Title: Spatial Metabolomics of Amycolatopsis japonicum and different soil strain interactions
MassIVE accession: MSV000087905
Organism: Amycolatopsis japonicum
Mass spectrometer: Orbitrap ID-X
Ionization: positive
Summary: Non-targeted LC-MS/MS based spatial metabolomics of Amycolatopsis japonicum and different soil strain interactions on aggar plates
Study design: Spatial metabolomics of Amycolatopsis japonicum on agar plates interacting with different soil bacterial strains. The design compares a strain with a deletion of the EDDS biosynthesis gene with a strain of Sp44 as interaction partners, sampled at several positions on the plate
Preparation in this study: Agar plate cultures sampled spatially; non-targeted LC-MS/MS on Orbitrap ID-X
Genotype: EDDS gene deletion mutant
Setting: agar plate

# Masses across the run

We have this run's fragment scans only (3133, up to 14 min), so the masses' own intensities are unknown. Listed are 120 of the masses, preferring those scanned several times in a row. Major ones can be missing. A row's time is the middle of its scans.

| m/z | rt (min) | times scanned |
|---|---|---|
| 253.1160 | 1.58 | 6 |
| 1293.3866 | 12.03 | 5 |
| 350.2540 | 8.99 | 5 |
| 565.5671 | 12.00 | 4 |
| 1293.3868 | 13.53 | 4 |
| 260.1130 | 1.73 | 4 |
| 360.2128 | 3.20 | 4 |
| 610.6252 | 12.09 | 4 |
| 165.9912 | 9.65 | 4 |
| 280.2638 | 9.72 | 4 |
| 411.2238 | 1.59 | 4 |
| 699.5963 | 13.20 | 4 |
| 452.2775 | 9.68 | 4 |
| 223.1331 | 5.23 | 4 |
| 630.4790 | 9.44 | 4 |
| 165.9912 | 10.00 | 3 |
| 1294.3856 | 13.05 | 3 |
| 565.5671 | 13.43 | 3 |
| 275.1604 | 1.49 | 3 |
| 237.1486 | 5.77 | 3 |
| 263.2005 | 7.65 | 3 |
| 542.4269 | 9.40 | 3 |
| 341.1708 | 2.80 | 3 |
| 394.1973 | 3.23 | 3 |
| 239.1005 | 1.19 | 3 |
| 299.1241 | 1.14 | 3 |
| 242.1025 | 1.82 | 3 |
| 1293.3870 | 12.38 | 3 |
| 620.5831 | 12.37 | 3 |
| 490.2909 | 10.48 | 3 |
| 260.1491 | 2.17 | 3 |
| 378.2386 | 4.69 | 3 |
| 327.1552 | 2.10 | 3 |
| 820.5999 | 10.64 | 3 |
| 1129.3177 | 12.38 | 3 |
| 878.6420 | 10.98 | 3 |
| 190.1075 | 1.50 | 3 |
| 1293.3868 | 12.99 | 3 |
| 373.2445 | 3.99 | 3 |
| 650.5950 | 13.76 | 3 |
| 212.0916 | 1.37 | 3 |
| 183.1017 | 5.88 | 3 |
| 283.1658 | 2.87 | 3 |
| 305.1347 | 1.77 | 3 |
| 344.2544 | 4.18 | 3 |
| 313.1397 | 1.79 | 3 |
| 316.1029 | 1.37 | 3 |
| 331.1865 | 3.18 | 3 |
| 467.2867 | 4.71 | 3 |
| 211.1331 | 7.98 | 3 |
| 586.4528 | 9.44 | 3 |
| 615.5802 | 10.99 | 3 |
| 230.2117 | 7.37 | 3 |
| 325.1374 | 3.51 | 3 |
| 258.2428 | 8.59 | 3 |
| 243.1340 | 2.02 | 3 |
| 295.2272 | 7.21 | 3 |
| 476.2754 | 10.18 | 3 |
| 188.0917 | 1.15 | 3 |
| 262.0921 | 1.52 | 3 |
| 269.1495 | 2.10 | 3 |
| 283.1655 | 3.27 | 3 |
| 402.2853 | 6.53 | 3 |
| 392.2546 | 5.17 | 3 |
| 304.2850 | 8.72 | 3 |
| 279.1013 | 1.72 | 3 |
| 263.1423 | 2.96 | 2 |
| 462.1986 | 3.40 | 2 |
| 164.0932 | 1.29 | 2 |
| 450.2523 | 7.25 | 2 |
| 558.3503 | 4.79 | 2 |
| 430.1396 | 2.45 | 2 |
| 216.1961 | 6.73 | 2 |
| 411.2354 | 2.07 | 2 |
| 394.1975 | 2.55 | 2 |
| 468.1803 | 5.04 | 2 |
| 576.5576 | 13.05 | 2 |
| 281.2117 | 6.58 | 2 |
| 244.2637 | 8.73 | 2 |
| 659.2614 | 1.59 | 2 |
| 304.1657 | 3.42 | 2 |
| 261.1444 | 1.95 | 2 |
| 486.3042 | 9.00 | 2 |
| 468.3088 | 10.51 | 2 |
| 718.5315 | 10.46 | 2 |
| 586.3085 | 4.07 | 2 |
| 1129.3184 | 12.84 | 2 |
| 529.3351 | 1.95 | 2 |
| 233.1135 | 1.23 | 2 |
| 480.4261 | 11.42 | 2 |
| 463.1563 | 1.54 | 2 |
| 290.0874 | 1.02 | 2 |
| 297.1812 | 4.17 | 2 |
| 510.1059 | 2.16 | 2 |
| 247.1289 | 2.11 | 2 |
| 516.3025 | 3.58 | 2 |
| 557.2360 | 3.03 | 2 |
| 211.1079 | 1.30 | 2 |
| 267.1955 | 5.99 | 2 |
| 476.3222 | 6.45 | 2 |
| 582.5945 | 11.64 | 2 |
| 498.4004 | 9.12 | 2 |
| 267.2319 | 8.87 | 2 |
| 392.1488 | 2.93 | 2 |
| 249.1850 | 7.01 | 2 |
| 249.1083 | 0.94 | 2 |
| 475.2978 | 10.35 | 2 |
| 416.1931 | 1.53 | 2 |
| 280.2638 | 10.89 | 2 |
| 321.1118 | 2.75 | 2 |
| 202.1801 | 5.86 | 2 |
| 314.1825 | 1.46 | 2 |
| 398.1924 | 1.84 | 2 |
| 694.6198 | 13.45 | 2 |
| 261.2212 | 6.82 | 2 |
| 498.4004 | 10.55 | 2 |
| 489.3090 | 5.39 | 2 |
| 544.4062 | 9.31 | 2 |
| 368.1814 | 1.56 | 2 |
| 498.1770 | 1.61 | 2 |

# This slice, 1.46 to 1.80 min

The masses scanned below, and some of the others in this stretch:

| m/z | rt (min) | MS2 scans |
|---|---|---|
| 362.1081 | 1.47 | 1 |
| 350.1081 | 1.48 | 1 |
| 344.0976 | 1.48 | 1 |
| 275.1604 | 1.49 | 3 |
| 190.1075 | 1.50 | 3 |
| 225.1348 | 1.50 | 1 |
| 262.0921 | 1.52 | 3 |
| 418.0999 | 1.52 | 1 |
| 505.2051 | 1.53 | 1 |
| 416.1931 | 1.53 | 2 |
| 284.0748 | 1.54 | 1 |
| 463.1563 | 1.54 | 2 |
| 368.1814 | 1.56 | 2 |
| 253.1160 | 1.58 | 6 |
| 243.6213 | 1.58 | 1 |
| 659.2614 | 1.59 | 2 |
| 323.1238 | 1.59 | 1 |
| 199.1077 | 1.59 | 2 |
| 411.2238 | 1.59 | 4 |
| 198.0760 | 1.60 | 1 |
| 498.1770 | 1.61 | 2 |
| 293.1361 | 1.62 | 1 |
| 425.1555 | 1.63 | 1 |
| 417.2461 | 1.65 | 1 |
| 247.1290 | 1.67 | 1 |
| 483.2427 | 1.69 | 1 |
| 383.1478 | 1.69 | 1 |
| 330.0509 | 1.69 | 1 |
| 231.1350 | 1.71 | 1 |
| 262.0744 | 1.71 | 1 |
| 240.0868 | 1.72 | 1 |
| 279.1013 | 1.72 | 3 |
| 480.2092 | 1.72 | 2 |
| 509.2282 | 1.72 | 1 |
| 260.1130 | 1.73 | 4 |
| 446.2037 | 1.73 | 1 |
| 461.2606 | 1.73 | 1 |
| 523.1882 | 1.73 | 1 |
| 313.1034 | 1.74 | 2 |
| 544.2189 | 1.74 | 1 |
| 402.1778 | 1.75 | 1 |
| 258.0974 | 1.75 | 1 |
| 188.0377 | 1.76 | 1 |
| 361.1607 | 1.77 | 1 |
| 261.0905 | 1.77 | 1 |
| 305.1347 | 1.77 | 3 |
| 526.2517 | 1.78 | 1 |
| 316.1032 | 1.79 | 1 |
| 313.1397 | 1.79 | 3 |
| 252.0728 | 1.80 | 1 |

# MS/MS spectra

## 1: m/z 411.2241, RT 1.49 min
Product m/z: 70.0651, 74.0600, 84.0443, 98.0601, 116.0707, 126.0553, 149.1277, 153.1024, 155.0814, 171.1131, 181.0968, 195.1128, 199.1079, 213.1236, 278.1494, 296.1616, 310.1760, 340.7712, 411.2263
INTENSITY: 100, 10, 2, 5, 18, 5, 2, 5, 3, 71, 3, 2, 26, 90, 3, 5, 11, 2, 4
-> Likely formula C19H30N4O6 ([M+H]+, ion C19H31N4O6+). Estimated probability 1.00. Class: Polypeptides.
Fragment ions:
- 70.0651 = C4H8N+
- 74.0600 = C3H8NO+
- 98.0601 = C5H8NO+
- 116.0707 = C5H10NO2+
- 126.0553 = C6H8NO2+
- 153.1024 = C8H13N2O+
- 171.1131 = C8H15N2O2+
- 199.1079 = C9H15N2O3+
- 213.1236 = C10H17N2O3+
- 310.1760 = C15H24N3O4+
- 411.2263 = C19H31N4O6+ (precursor)
Ranked candidates for C19H30N4O6 [M+H]+:
- 0.22 CC(O)C(N)C(=O)N1CCCC1C(=O)N1CCCC1C(=O)N1CCCC1C(=O)O (in silico)
- 0.78 none of these

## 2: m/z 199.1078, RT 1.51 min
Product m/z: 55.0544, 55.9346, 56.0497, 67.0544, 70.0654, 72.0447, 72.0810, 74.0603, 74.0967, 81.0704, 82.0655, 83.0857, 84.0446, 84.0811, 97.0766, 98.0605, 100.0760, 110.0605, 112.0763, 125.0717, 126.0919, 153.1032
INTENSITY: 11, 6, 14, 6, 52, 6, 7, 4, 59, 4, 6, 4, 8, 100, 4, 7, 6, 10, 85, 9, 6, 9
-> Composition C9H15N2O3+; not identified further. Estimated probability 0.99.
Fragment ions:
- 55.0544 = C4H7+
- 56.0497 = C3H6N+
- 67.0544 = C5H7+
- 70.0654 = C4H8N+
- 72.0447 = C3H6NO+
- 72.0810 = C4H10N+
- 74.0603 = C3H8NO+
- 74.0967 = C4H12N+
- 81.0704 = C6H9+
- 82.0655 = C5H8N+
- 84.0446 = C4H6NO+
- 84.0811 = C5H10N+
- 98.0605 = C5H8NO+
- 100.0760 = C5H10NO+ (loss of C4H5NO2)
- 110.0605 = C6H8NO+ (loss of C3H7NO2)
- 112.0763 = C6H10NO+ (loss of C3H5NO2)
- 125.0717 = C6H9N2O+ (loss of C3H6O2)
- 126.0919 = C7H12NO+ (loss of C2H3NO2)

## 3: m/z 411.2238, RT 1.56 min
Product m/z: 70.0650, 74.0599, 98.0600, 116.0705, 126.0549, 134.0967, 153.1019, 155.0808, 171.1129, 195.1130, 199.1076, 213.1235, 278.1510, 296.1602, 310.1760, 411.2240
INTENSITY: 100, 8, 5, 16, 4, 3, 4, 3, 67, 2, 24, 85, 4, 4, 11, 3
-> Likely formula C19H30N4O6 ([M+H]+, ion C19H31N4O6+). Estimated probability 1.00. Class: Polypeptides.
Fragment ions:
- 70.0650 = C4H8N+
- 74.0599 = C3H8NO+
- 98.0600 = C5H8NO+
- 116.0705 = C5H10NO2+
- 126.0549 = C6H8NO2+
- 153.1019 = C8H13N2O+
- 171.1129 = C8H15N2O2+
- 199.1076 = C9H15N2O3+
- 213.1235 = C10H17N2O3+
- 310.1760 = C15H24N3O4+
- 411.2240 = C19H31N4O6+ (precursor)
Ranked candidates for C19H30N4O6 [M+H]+:
- 0.22 CC(O)C(N)C(=O)N1CCCC1C(=O)N1CCCC1C(=O)N1CCCC1C(=O)O (in silico)
- 0.78 none of these

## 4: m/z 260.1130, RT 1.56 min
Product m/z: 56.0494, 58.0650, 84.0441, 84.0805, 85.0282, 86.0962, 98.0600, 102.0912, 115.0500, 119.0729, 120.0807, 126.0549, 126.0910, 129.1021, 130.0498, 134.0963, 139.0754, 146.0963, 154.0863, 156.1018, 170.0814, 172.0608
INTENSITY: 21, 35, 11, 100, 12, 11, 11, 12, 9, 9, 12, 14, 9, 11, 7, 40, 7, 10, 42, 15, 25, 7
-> Composition C11H18NO6+; not identified further. Estimated probability 0.93.
Fragment ions:
- 56.0494 = C3H6N+
- 58.0650 = C3H8N+
- 84.0441 = C4H6NO+
- 84.0805 = C5H10N+
- 85.0282 = C4H5O2+
- 86.0962 = C5H12N+
- 98.0600 = C5H8NO+
- 102.0912 = C5H12NO+
- 120.0807 = C8H10N+
- 126.0549 = C6H8NO2+
- 126.0910 = C7H12NO+
- 130.0498 = C5H8NO3+
- 134.0963 = C9H12N+
- 139.0754 = C8H11O2+
- 146.0963 = C10H12N+
- 154.0863 = C8H12NO2+
- 156.1018 = C8H14NO2+
- 170.0814 = C8H12NO3+ (loss of C3H6O3)
- 172.0608 = C7H10NO4+ (loss of C4H8O2)

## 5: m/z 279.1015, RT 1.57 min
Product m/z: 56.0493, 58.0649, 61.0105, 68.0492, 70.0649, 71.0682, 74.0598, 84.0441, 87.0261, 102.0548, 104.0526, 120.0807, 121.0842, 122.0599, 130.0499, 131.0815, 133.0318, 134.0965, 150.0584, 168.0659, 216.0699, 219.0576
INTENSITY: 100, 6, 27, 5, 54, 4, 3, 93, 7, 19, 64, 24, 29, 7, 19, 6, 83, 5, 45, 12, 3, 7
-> Tentative: gamma-Glutamylmethionine (C10H18N2O5S, [M+H]+), CSCCC(N=C(O)CCC(N)C(=O)O)C(=O)O, or a close isomer. Class: Organic acids and derivatives > Carboxylic acids and derivatives.
Fragment ions:
- 56.0493 = C3H6N+
- 61.0105 = C2H5S+
- 84.0441 = C4H6NO+
- 87.0261 = C4H7S+
- 102.0548 = C4H8NO2+
- 104.0526 = C4H10NS+
- 122.0599 = C7H8NO+
- 130.0499 = C5H8NO3+
- 133.0318 = C5H9O2S+
- 150.0584 = C5H12NO2S+
- 168.0659 = C8H10NO3+

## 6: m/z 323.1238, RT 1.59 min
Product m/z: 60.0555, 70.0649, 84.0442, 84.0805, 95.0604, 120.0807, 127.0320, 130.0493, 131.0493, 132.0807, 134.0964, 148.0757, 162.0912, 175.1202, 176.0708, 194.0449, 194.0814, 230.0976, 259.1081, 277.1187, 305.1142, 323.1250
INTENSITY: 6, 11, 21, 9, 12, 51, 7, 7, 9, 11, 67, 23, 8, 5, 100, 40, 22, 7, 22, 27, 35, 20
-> Composition C15H19N2O6+; not identified further. Estimated probability 0.98. Class: Carboxylic acids and derivatives.
Fragment ions:
- 70.0649 = C4H8N+
- 84.0442 = C4H6NO+
- 84.0805 = C5H10N+
- 95.0604 = C5H7N2+
- 120.0807 = C8H10N+
- 130.0493 = C5H8NO3+
- 131.0493 = C9H7O+
- 132.0807 = C9H10N+
- 134.0964 = C9H12N+
- 148.0757 = C9H10NO+
- 162.0912 = C10H12NO+
- 176.0708 = C10H10NO2+
- 194.0449 = C9H8NO4+
- 194.0814 = C10H12NO3+
- 259.1081 = C14H15N2O3+ (loss of CH2O2 + H2O)
- 277.1187 = C14H17N2O4+ (loss of CH2O2)
- 323.1250 = C15H19N2O6+ (precursor)

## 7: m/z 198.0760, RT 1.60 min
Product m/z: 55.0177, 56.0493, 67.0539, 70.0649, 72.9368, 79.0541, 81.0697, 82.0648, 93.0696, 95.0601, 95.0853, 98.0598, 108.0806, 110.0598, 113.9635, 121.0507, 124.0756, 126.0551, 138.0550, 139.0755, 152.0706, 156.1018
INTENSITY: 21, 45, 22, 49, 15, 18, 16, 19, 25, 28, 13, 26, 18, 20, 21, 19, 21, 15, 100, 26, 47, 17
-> Composition C9H12NO4+; not identified further. Estimated probability 0.99.
Fragment ions:
- 55.0177 = C3H3O+
- 56.0493 = C3H6N+
- 67.0539 = C5H7+
- 70.0649 = C4H8N+
- 79.0541 = C6H7+
- 81.0697 = C6H9+
- 82.0648 = C5H8N+
- 93.0696 = C7H9+
- 95.0853 = C7H11+
- 98.0598 = C5H8NO+
- 108.0806 = C7H10N+ (loss of C2H2O4)
- 110.0598 = C6H8NO+ (loss of C3H4O3)
- 124.0756 = C7H10NO+ (loss of C2H2O3)
- 126.0551 = C6H8NO2+ (loss of C3H4O2)
- 138.0550 = C7H8NO2+ (loss of C2H4O2)
- 139.0755 = C8H11O2+ (loss of CHNO2)
- 152.0706 = C8H10NO2+ (loss of CH2O2)

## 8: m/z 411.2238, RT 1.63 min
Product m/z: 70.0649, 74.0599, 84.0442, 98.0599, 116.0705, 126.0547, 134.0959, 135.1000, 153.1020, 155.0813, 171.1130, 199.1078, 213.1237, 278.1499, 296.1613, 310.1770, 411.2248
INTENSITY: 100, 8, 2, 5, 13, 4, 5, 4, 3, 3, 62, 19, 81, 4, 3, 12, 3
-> Likely formula C19H30N4O6 ([M+H]+, ion C19H31N4O6+). Estimated probability 1.00. Class: Polypeptides.
Fragment ions:
- 70.0649 = C4H8N+
- 74.0599 = C3H8NO+
- 98.0599 = C5H8NO+
- 116.0705 = C5H10NO2+
- 134.0959 = C9H12N+
- 171.1130 = C8H15N2O2+
- 199.1078 = C9H15N2O3+
- 213.1237 = C10H17N2O3+
- 278.1499 = C14H20N3O3+
- 411.2248 = C19H31N4O6+ (precursor)
Ranked candidates for C19H30N4O6 [M+H]+:
- 0.22 CC(O)C(N)C(=O)N1CCCC1C(=O)N1CCCC1C(=O)N1CCCC1C(=O)O (in silico)
- 0.78 none of these

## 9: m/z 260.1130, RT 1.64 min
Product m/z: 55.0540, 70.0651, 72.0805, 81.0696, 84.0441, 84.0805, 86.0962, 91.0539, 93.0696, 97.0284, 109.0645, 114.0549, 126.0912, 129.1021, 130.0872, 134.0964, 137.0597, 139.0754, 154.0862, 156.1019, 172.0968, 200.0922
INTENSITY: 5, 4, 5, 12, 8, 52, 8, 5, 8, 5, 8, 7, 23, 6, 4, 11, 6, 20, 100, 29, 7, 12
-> Composition C11H18NO6+; not identified further. Estimated probability 0.99. Class: Carboxylic acids and derivatives.
Fragment ions:
- 55.0540 = C4H7+
- 70.0651 = C4H8N+
- 72.0805 = C4H10N+
- 81.0696 = C6H9+
- 84.0441 = C4H6NO+
- 84.0805 = C5H10N+
- 86.0962 = C5H12N+
- 91.0539 = C7H7+
- 93.0696 = C7H9+
- 97.0284 = C5H5O2+
- 109.0645 = C7H9O+
- 114.0549 = C5H8NO2+
- 126.0912 = C7H12NO+
- 134.0964 = C9H12N+
- 137.0597 = C8H9O2+
- 139.0754 = C8H11O2+
- 154.0862 = C8H12NO2+
- 156.1019 = C8H14NO2+
- 172.0968 = C8H14NO3+ (loss of C3H4O3)
- 200.0922 = C9H14NO4+ (loss of C2H4O2)

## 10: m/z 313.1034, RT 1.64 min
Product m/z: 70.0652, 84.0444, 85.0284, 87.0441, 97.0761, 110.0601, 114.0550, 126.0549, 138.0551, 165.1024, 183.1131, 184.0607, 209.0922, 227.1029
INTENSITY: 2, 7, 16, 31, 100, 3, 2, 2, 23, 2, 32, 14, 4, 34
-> Best ion formula, uncertain: C13H17N2O7+. Estimated probability 0.87. Class: Carboxylic acids and derivatives.
Fragment ions:
- 84.0444 = C4H6NO+
- 85.0284 = C4H5O2+
- 87.0441 = C4H7O2+
- 97.0761 = C5H9N2+
- 138.0551 = C7H8NO2+
- 183.1131 = C9H15N2O2+
- 184.0607 = C8H10NO4+
- 227.1029 = C10H15N2O4+ (loss of C3H2O3)

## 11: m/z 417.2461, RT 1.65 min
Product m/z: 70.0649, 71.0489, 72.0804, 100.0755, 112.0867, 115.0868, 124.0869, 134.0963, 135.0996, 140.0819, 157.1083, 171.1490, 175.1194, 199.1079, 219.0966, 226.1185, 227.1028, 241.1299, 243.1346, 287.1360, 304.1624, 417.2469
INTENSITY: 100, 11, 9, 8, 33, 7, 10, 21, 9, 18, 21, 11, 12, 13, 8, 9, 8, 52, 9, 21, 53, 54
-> Likely formula C17H32N6O6 ([M+H]+, ion C17H33N6O6+). Estimated probability 0.94.
Fragment ions:
- 70.0649 = C4H8N+
- 71.0489 = C4H7O+
- 72.0804 = C4H10N+
- 100.0755 = C5H10NO+
- 112.0867 = C5H10N3+
- 115.0868 = C5H11N2O+
- 124.0869 = C6H10N3+
- 134.0963 = C9H12N+
- 140.0819 = C6H10N3O+
- 157.1083 = C6H13N4O+
- 171.1490 = C9H19N2O+
- 175.1194 = C6H15N4O2+
- 199.1079 = C9H15N2O3+
- 219.0966 = C8H15N2O5+
- 226.1185 = C10H16N3O3+
- 241.1299 = C10H17N4O3+
- 287.1360 = C13H21NO6+•
- 417.2469 = C17H33N6O6+ (precursor)

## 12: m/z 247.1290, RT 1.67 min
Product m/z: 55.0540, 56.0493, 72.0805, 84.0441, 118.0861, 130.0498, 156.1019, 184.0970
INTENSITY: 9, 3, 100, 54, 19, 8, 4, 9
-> Composition C10H19N2O5+; not identified further. Estimated probability 1.00. Class: Carboxylic acids and derivatives.
Fragment ions:
- 55.0540 = C4H7+
- 72.0805 = C4H10N+
- 84.0441 = C4H6NO+
- 118.0861 = C5H12NO2+
- 130.0498 = C5H8NO3+
- 184.0970 = C9H14NO3+ (loss of CH5NO2)

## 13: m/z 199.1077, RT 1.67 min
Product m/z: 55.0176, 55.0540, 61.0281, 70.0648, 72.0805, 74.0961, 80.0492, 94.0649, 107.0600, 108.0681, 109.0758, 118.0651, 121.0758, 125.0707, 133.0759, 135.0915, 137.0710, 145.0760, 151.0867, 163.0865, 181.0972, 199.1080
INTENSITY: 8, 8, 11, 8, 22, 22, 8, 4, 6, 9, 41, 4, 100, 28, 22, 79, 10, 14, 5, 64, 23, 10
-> Composition C9H15N2O3+; not identified further. Estimated probability 1.00. Class: Diazines.
Fragment ions:
- 55.0176 = C3H3O+
- 55.0540 = C4H7+
- 61.0281 = C2H5O2+
- 70.0648 = C4H8N+
- 72.0805 = C4H10N+
- 74.0961 = C4H12N+
- 80.0492 = C5H6N+
- 94.0649 = C6H8N+
- 107.0600 = C6H7N2+ (loss of C3H8O3)
- 109.0758 = C6H9N2+ (loss of C3H6O3)
- 121.0758 = C7H9N2+ (loss of C2H6O3)
- 125.0707 = C6H9N2O+ (loss of C3H6O2)
- 133.0759 = C8H9N2+
- 135.0915 = C8H11N2+ (loss of CH2O2 + H2O)
- 137.0710 = C7H9N2O+ (loss of C2H6O2)
- 145.0760 = C9H9N2+ (loss of 3 H2O)
- 151.0867 = C8H11N2O+ (loss of CH4O2)
- 163.0865 = C9H11N2O+ (loss of 2 H2O)
- 181.0972 = C9H13N2O2+ (loss of H2O)
- 199.1080 = C9H15N2O3+ (precursor)

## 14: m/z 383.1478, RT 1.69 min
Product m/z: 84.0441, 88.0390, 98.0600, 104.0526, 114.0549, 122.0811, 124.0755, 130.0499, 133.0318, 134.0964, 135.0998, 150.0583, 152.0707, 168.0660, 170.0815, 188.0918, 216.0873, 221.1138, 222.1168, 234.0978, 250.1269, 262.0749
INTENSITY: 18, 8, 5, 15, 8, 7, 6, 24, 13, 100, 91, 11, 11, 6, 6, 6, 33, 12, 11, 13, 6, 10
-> Likely formula C14H26N2O8S ([M+H]+, ion C14H27N2O8S+). Estimated probability 0.95. Class: Carboxylic acids and derivatives.
Fragment ions:
- 84.0441 = C4H6NO+
- 88.0390 = C3H6NO2+
- 98.0600 = C5H8NO+
- 104.0526 = C4H10NS+
- 114.0549 = C5H8NO2+
- 122.0811 = C4H12NO3+
- 124.0755 = C7H10NO+
- 130.0499 = C5H8NO3+
- 133.0318 = C5H9O2S+
- 134.0964 = C9H12N+
- 150.0583 = C5H12NO2S+
- 152.0707 = C8H10NO2+
- 168.0660 = C8H10NO3+
- 170.0815 = C8H12NO3+
- 188.0918 = C8H14NO4+
- 216.0873 = C9H14NO5+
- 221.1138 = C8H17N2O5+
- 234.0978 = C9H16NO6+
- 262.0749 = C10H16NO5S+
Ranked candidates for C14H26N2O8S [M+H]+:
- 0.19 CSCCC(NC(=O)CCC(NCC(O)C(O)CO)C(=O)O)C(=O)O (in silico)
- 0.81 none of these

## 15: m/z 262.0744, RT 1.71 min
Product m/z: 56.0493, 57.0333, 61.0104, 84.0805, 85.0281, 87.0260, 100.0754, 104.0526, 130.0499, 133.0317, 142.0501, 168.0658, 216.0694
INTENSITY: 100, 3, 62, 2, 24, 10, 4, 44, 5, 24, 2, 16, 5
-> Composition C10H16NO5S+; not identified further. Estimated probability 0.99. Class: Carboxylic acids and derivatives.
Fragment ions:
- 56.0493 = C3H6N+
- 61.0104 = C2H5S+
- 85.0281 = C4H5O2+
- 87.0260 = C4H7S+
- 100.0754 = C5H10NO+
- 104.0526 = C4H10NS+
- 130.0499 = C5H8NO3+
- 133.0317 = C5H9O2S+
- 168.0658 = C8H10NO3+ (loss of C2H6O2S)
- 216.0694 = C9H14NO3S+ (loss of CH2O2)
Ranked candidates for C10H15NO5S [M+H]+:
- 0.05 CSCCC(NC(=O)C1CCC(=O)O1)C(=O)O (in silico)
- 0.05 CSCCC(NC(=O)C1=COCCO1)C(=O)O
- 0.04 CSCCC(NC(=O)CCC(=O)C=O)C(=O)O (in silico)
- 0.86 none of these

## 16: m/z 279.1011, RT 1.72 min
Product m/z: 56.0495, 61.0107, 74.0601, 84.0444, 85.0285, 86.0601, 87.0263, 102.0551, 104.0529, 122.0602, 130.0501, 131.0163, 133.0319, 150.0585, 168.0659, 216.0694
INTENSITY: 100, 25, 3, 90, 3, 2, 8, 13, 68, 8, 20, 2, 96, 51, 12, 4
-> Neutral formula C10H18N2O5S ([M+H]+); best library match gamma-Glutamylmethionine, SMILES CSCCC(N=C(O)CCC(N)C(=O)O)C(=O)O. Belongs to Organic acids and derivatives > Carboxylic acids and derivatives.
Fragment ions:
- 56.0495 = C3H6N+
- 61.0107 = C2H5S+
- 84.0444 = C4H6NO+
- 87.0263 = C4H7S+
- 102.0551 = C4H8NO2+
- 104.0529 = C4H10NS+
- 122.0602 = C7H8NO+
- 130.0501 = C5H8NO3+
- 133.0319 = C5H9O2S+
- 150.0585 = C5H12NO2S+
- 168.0659 = C8H10NO3+

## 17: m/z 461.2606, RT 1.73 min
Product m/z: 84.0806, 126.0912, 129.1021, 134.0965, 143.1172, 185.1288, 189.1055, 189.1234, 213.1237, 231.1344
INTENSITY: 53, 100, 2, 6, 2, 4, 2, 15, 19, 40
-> Composition C20H37N4O8+; not identified further. Estimated probability 1.00. Class: Carboxylic acids and derivatives.
Fragment ions:
- 84.0806 = C5H10N+
- 126.0912 = C7H12NO+
- 134.0965 = C9H12N+
- 189.1234 = C8H17N2O3+
- 213.1237 = C10H17N2O3+
- 231.1344 = C10H19N2O4+

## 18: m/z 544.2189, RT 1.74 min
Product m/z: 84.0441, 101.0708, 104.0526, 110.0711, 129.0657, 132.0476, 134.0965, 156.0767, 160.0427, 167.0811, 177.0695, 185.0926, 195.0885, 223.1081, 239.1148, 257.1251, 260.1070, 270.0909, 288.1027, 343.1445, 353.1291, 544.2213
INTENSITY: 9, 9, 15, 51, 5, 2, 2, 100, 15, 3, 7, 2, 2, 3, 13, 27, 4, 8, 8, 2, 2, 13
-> Composition C21H34N7O8S+; not identified further. Estimated probability 0.99. Class: Polypeptides.
Fragment ions:
- 84.0441 = C4H6NO+
- 101.0708 = C4H9N2O+
- 104.0526 = C4H10NS+
- 110.0711 = C5H8N3+
- 129.0657 = C5H9N2O2+
- 156.0767 = C6H10N3O2+
- 160.0427 = C6H10NO2S+
- 257.1251 = C10H17N4O4+
- 544.2213 = C21H34N7O8S+ (precursor)

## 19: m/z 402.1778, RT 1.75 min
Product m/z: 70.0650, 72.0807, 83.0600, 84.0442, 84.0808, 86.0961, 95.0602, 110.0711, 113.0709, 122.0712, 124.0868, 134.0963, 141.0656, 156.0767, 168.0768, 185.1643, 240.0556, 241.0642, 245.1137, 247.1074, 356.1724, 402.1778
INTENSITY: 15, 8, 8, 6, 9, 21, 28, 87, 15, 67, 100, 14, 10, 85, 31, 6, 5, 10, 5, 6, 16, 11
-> Likely formula C19H23N5O5 ([M+H]+, ion C19H24N5O5+). Estimated probability 0.75.
Fragment ions:
- 70.0650 = C4H8N+
- 72.0807 = C4H10N+
- 83.0600 = C4H7N2+
- 84.0442 = C4H6NO+
- 84.0808 = C5H10N+
- 86.0961 = C5H12N+
- 95.0602 = C5H7N2+
- 110.0711 = C5H8N3+
- 113.0709 = C5H9N2O+
- 122.0712 = C6H8N3+
- 124.0868 = C6H10N3+
- 134.0963 = C9H12N+
- 141.0656 = C6H9N2O2+
- 156.0767 = C6H10N3O2+
- 168.0768 = C7H10N3O2+
- 245.1137 = C10H17N2O5+
- 247.1074 = C13H15N2O3+
- 356.1724 = C18H22N5O3+ (loss of CH2O2)
- 402.1778 = C19H24N5O5+ (precursor)

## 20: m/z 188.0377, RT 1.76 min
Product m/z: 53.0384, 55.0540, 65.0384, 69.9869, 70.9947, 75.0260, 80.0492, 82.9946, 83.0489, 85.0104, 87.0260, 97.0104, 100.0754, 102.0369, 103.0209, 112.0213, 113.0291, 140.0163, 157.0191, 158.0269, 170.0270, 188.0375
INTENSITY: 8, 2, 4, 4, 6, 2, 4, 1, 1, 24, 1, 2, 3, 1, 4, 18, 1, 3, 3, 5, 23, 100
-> Likely formula C7H9NO3S ([M+H]+, ion C7H10NO3S+). Estimated probability 0.99. Class: Azoles.
Fragment ions:
- 53.0384 = C4H5+
- 55.0540 = C4H7+
- 65.0384 = C5H5+
- 70.9947 = C3H3S+
- 75.0260 = C3H7S+
- 80.0492 = C5H6N+
- 82.9946 = C4H3S+
- 83.0489 = C5H7O+
- 85.0104 = C4H5S+
- 87.0260 = C4H7S+
- 97.0104 = C5H5S+ (loss of C2H5NO3)
- 100.0754 = C5H10NO+ (loss of C2O2S)
- 102.0369 = C4H8NS+ (loss of C3H2O3)
- 103.0209 = C4H7OS+ (loss of C3H3NO2)
- 112.0213 = C5H6NS+ (loss of C2H4O3)
- 140.0163 = C6H6NOS+ (loss of CH4O2)
- 157.0191 = C6H7NO2S+•
- 158.0269 = C6H8NO2S+ (loss of CH2O)
- 170.0270 = C7H8NO2S+ (loss of H2O)
- 188.0375 = C7H10NO3S+ (precursor)
Ranked candidates for C7H9NO3S [M+H]+:
- 0.20 5-(2-hydroxyethyl)-4-methyl-1,3-thiazole-2-carboxylic acid, Cc1nc(C(=O)O)sc1CCO
- 0.80 none of these

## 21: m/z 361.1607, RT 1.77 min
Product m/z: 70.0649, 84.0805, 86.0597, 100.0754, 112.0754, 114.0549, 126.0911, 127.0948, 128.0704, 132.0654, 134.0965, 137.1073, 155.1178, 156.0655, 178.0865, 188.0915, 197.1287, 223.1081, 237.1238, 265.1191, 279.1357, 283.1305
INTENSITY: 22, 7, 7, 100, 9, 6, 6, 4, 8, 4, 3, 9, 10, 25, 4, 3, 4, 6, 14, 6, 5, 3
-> Best ion formula, uncertain: C15H25N2O8+. Estimated probability 0.52.
Fragment ions:
- 70.0649 = C4H8N+
- 84.0805 = C5H10N+
- 86.0597 = C4H8NO+
- 100.0754 = C5H10NO+
- 112.0754 = C6H10NO+
- 114.0549 = C5H8NO2+
- 126.0911 = C7H12NO+
- 128.0704 = C6H10NO2+
- 137.1073 = C8H13N2+
- 155.1178 = C8H15N2O+
- 156.0655 = C7H10NO3+
- 197.1287 = C10H17N2O2+
- 223.1081 = C11H15N2O3+
- 237.1238 = C12H17N2O3+
- 265.1191 = C13H17N2O4+

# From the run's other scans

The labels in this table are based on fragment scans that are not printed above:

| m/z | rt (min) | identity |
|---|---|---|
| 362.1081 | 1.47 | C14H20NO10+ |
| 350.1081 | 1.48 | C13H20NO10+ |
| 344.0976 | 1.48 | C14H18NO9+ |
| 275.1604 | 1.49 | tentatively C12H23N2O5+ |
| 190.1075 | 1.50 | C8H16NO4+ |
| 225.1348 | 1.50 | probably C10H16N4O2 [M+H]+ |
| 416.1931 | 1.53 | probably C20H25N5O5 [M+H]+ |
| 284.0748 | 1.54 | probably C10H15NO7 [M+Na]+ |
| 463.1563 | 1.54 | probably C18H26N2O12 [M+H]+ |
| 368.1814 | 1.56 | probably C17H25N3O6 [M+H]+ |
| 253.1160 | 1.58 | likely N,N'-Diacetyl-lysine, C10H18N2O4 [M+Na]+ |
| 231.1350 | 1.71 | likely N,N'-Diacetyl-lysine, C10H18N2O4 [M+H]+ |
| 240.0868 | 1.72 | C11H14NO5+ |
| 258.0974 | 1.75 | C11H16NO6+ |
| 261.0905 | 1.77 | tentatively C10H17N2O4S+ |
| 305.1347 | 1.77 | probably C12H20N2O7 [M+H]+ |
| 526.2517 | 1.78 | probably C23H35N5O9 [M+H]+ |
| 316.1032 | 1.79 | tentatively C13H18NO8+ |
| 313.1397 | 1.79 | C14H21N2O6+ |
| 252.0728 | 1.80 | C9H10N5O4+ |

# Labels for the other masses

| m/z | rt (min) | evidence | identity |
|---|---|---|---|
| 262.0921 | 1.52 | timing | probably [M+H]+ of the molecule that gives 284.0748 (C10H15NO7) |
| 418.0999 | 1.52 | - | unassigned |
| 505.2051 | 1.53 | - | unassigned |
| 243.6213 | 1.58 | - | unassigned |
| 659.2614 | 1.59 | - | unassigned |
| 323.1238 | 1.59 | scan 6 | C15H19N2O6+ |
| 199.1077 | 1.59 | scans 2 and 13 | C9H15N2O3+ |
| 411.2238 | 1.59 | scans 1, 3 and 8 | probably C19H30N4O6 [M+H]+ |
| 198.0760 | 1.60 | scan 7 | C9H12NO4+ |
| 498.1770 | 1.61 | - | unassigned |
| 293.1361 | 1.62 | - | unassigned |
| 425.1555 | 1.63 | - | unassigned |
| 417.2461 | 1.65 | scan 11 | probably C17H32N6O6 [M+H]+ |
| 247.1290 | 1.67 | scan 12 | C10H19N2O5+ |
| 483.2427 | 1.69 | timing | probably [2M+Na]+ of the molecule that gives 231.1350 (likely N,N'-Diacetyl-lysine) |
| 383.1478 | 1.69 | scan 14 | probably C14H26N2O8S [M+H]+ |
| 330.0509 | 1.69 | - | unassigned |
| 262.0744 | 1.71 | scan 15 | C10H16NO5S+ |
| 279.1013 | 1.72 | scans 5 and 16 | putatively gamma-Glutamylmethionine, C10H18N2O5S [M+H]+ |
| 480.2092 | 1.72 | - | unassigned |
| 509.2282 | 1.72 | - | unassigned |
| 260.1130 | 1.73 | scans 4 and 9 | C11H18NO6+ |
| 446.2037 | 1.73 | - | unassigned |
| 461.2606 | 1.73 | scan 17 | C20H37N4O8+ |
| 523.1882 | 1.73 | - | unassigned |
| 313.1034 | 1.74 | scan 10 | tentatively C13H17N2O7+ |
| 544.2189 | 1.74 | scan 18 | C21H34N7O8S+ |
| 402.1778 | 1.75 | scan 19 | probably C19H23N5O5 [M+H]+ |
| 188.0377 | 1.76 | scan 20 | probably C7H9NO3S [M+H]+ |
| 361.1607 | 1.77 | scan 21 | tentatively C15H25N2O8+ |

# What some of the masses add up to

- At 1.54 min, 2 masses probably come from one molecule, C10H15NO7: 284.0748 [M+Na]+ and 262.0921 [M+H]+.
- At 1.71 min, 2 masses probably come from one molecule, likely N,N'-Diacetyl-lysine (C10H18N2O4): 231.1350 [M+H]+ and 483.2427 [2M+Na]+.